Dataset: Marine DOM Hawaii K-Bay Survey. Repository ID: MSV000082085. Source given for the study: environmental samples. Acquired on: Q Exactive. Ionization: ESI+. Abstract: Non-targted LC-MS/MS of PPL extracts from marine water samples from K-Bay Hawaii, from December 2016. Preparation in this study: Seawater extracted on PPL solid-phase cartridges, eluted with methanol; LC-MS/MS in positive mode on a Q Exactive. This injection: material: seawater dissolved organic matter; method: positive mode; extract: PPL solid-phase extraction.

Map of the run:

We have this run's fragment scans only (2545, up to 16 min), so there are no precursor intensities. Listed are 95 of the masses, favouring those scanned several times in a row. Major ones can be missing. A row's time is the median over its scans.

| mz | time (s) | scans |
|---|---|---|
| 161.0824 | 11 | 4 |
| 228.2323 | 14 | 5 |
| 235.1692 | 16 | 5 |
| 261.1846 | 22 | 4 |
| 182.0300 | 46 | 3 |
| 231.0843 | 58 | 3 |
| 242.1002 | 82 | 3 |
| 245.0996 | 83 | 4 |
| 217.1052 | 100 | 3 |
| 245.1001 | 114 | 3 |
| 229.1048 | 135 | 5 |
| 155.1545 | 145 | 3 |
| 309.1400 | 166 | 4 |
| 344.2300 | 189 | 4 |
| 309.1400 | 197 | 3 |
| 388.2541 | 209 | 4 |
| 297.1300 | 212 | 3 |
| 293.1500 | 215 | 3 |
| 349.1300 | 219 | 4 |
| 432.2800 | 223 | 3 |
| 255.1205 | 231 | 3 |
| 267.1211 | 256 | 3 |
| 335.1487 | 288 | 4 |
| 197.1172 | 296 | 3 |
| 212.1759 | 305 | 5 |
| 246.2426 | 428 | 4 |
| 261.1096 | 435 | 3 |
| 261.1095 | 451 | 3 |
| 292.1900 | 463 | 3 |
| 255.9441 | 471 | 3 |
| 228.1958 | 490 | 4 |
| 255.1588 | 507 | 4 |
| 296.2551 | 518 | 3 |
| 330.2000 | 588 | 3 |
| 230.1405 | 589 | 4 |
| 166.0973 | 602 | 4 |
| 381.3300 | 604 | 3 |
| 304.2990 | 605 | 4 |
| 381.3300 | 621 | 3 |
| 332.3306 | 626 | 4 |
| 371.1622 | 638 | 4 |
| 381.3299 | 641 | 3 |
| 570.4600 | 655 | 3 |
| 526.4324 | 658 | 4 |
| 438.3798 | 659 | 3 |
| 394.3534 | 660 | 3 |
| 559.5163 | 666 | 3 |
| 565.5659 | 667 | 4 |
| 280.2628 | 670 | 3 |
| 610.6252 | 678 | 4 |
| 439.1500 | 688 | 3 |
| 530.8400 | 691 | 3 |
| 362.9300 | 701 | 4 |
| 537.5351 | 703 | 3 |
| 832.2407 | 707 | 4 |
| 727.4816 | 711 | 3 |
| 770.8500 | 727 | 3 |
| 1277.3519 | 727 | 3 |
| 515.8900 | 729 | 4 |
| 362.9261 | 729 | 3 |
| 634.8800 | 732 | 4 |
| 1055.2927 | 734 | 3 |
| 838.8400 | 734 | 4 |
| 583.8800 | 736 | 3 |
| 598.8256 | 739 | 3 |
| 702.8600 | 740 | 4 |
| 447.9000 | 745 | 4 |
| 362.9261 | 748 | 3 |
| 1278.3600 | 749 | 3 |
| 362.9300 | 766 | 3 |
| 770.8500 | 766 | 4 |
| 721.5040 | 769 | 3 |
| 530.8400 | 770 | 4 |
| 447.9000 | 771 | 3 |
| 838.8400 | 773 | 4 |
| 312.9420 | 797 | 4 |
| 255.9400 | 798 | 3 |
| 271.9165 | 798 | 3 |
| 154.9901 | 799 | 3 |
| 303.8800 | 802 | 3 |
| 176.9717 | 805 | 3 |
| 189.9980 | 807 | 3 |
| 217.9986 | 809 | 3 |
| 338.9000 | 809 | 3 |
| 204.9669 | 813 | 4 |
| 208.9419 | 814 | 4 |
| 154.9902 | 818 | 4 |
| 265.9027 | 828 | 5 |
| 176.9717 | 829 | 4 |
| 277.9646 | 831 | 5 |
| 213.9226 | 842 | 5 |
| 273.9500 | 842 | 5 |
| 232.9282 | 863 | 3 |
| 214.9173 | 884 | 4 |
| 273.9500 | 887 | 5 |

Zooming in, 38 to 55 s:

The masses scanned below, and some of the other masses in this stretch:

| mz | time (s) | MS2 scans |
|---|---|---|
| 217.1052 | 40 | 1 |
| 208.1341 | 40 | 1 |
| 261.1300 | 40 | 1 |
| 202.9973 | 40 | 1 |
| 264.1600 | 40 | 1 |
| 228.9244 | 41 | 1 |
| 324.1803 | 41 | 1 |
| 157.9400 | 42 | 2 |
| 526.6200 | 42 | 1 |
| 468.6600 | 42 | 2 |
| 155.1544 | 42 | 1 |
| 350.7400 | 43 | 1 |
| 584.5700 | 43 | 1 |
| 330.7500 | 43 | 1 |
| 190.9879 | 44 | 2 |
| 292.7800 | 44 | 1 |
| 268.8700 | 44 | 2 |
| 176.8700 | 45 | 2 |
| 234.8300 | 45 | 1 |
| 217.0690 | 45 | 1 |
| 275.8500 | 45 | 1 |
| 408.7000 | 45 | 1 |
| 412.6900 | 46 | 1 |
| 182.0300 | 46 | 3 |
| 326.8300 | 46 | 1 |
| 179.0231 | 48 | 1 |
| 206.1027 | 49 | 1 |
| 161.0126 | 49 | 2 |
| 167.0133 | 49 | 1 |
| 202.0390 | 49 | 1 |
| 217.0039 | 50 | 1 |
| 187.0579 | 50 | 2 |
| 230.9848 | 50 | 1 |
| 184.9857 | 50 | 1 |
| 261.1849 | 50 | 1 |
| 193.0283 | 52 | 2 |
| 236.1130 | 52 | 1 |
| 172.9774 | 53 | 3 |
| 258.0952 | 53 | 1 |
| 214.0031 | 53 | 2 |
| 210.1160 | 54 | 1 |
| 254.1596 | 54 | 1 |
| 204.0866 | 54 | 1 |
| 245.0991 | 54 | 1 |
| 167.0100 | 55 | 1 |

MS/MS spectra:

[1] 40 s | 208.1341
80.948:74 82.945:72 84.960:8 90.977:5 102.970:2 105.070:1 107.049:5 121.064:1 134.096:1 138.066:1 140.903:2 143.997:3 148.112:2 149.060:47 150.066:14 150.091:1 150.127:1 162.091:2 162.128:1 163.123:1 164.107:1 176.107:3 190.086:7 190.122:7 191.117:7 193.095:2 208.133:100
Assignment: Ion formula probably C12H18NO2+.

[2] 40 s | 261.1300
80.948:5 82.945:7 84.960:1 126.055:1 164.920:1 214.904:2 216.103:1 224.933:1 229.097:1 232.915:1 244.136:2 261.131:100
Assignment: Likely inorganic or metal-containing ion. (p = 0.80)

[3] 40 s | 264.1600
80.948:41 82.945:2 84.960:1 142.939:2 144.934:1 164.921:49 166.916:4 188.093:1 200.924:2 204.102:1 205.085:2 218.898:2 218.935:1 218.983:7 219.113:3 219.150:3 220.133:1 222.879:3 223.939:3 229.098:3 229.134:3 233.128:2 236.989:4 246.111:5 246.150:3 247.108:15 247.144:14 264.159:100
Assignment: Composition C15H22NO3+; not identified further. A better scan would help confirm this.

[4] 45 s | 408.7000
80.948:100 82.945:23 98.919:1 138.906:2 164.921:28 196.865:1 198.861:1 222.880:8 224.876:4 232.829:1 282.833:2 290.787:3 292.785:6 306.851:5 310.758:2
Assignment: Likely inorganic or metal-containing ion. (p = 0.80)

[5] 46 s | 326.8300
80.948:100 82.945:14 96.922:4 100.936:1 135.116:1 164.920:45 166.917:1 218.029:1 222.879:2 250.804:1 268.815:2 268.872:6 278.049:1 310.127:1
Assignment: Likely inorganic or metal-containing ion. (p = 0.80)

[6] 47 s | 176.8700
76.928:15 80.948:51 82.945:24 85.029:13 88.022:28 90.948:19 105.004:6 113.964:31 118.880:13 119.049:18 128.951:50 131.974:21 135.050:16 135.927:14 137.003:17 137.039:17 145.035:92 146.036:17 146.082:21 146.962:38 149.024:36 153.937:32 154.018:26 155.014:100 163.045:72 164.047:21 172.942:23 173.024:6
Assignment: No formula scored well. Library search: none.

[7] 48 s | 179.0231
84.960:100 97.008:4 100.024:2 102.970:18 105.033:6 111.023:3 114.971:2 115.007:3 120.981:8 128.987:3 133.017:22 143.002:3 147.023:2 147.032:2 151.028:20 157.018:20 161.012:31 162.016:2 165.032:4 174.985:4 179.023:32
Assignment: Reads as calcium adduct ion (CaC5H10NO2Na+). (p = 0.68)

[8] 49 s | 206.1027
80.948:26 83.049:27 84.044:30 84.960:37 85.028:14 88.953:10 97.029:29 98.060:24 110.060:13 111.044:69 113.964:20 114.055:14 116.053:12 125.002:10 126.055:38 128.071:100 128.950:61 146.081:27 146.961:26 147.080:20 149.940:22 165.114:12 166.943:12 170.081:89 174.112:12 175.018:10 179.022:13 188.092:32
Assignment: Ion C8H16NO5+, likely [M+H]+ of C8H15NO5; structure open. (p = 0.76).
Peak assignments: 83.049: C5H7O+; 84.044: C4H6NO+; 85.028: C4H5O2+; 97.029: C5H5O2+; 98.060: C5H8NO+; 110.060: C6H8NO+; 111.044: C6H7O2+; 114.055: C5H8NO2+ loss of C3H8O3; 126.055: C6H8NO2+; 128.071: C6H10NO2+ loss of C2H6O3; 146.081: C6H12NO3+ loss of C2H4O2; 170.081: C8H12NO3+ loss of 2 H2O; 188.092: C8H14NO4+ loss of H2O
Chance of each structure for C8H15NO5 [M+H]+: 2-(Acetylamino)-2,6-Dideoxy-Alpha-Galactopyranose, CC(=O)NC1C(O)OC(C)C(O)C1O 0.13; something else 0.87

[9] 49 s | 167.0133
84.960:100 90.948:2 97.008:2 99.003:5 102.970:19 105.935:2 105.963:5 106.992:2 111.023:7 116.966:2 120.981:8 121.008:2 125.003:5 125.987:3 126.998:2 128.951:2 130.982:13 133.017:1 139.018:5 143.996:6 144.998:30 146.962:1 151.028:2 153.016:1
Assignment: Likely inorganic or metal-containing ion. (p = 0.80)

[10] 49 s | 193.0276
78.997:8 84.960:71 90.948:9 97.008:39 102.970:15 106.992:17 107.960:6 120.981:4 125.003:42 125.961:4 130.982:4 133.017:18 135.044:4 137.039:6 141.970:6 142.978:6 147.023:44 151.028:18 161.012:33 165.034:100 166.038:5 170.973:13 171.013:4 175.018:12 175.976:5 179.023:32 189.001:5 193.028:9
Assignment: Losses from the precursor: H2O to 175.018, CO to 165.034, CH2O2 to 147.023. No formula scored well. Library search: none.

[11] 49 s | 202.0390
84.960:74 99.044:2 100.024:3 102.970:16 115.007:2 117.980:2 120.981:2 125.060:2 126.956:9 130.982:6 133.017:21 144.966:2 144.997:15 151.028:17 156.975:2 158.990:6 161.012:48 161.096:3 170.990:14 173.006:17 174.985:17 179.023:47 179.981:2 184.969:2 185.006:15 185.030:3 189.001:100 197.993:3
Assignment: Reads as calcium adduct ion (CaC6H12NO4+). A better scan would help confirm this. (p = 0.93)

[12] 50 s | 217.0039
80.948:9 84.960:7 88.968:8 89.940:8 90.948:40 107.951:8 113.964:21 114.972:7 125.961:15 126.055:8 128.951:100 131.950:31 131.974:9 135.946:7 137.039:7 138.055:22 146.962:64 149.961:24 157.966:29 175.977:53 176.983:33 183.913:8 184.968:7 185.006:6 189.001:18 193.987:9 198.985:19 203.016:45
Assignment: Likely inorganic or metal-containing ion. (p = 0.80)

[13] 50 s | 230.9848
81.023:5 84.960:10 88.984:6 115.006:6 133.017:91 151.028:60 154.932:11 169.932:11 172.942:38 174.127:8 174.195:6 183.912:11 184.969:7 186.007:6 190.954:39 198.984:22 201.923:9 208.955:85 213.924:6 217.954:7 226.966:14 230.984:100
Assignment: Likely inorganic or metal-containing ion. (p = 0.80)

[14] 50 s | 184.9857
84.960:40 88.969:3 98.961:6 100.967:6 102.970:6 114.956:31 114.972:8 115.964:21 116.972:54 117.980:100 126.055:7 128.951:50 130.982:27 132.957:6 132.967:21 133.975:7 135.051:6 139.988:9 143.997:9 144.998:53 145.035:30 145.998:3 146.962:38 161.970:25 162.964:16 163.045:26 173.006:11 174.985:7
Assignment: Likely inorganic or metal-containing ion. A better scan would help confirm this. (p = 0.78)

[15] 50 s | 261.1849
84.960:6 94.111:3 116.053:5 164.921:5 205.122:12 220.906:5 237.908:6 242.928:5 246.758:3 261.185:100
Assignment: Ion formula probably C17H25O2+.

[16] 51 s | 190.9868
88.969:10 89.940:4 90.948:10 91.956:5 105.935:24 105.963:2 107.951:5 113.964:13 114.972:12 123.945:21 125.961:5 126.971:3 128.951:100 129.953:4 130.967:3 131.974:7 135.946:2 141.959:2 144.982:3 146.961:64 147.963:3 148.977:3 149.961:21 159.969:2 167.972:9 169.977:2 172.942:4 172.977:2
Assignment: Likely inorganic or metal-containing ion. (p = 0.80)

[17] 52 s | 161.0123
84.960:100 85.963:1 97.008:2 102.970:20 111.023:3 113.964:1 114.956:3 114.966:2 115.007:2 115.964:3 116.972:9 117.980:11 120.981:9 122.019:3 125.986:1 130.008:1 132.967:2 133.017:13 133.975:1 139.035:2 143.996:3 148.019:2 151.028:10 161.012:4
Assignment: Reads as calcium adduct ion (CaC4H9O4+). A better scan would help confirm this. (p = 0.74)

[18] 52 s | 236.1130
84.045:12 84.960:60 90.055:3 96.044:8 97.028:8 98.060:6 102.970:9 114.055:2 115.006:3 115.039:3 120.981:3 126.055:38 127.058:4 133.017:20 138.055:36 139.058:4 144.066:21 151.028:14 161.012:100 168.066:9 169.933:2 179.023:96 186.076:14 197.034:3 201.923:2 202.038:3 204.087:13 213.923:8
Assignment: Ion formula probably C9H18NO6+. A better scan would help confirm this. Much of the strong signal is not assigned to this ion.

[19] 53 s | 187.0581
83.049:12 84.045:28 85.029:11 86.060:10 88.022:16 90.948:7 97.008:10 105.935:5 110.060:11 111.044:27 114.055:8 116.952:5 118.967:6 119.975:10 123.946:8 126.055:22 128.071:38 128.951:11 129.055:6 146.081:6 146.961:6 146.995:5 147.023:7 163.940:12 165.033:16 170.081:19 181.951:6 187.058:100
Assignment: No formula scored well. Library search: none.

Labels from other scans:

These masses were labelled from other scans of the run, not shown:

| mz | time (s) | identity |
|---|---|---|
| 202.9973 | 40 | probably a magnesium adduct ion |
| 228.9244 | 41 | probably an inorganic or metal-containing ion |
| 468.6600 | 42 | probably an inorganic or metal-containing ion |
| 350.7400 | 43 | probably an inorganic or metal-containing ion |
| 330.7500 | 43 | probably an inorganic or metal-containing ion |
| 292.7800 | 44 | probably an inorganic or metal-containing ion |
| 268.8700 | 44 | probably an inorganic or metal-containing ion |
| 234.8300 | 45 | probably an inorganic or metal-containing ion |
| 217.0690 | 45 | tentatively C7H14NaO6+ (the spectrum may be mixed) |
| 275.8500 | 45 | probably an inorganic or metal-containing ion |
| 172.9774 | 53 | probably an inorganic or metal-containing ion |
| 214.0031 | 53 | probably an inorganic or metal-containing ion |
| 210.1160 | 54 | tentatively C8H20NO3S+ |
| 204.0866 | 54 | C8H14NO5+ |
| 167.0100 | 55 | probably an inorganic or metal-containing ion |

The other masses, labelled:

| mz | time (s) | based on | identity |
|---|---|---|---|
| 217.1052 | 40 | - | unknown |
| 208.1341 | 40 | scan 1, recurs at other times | tentatively C12H18NO2+ (perhaps background, or a peak's tail) |
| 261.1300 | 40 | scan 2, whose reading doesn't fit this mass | unknown |
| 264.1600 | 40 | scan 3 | probably C15H22NO3+ |
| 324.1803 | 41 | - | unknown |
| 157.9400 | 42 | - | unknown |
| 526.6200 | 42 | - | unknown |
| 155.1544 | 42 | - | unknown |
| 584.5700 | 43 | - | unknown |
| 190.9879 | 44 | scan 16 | probably an inorganic or metal-containing ion |
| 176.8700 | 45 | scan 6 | unknown |
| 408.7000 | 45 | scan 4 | probably an inorganic or metal-containing ion |
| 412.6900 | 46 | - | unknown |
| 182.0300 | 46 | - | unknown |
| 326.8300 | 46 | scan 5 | probably an inorganic or metal-containing ion |
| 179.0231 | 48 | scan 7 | probably a calcium adduct ion |
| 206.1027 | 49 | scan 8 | probably C8H15NO5 [M+H]+ |
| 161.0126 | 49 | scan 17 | probably a calcium adduct ion |
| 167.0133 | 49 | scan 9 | probably an inorganic or metal-containing ion |
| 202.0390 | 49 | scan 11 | probably a calcium adduct ion |
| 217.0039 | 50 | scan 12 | probably an inorganic or metal-containing ion |
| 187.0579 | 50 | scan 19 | unknown |
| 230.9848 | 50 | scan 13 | probably an inorganic or metal-containing ion |
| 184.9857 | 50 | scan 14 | probably an inorganic or metal-containing ion |
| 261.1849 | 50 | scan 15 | tentatively C17H25O2+ |
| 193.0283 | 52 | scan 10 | unknown |
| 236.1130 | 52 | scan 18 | tentatively C9H18NO6+ (the spectrum may be mixed) |
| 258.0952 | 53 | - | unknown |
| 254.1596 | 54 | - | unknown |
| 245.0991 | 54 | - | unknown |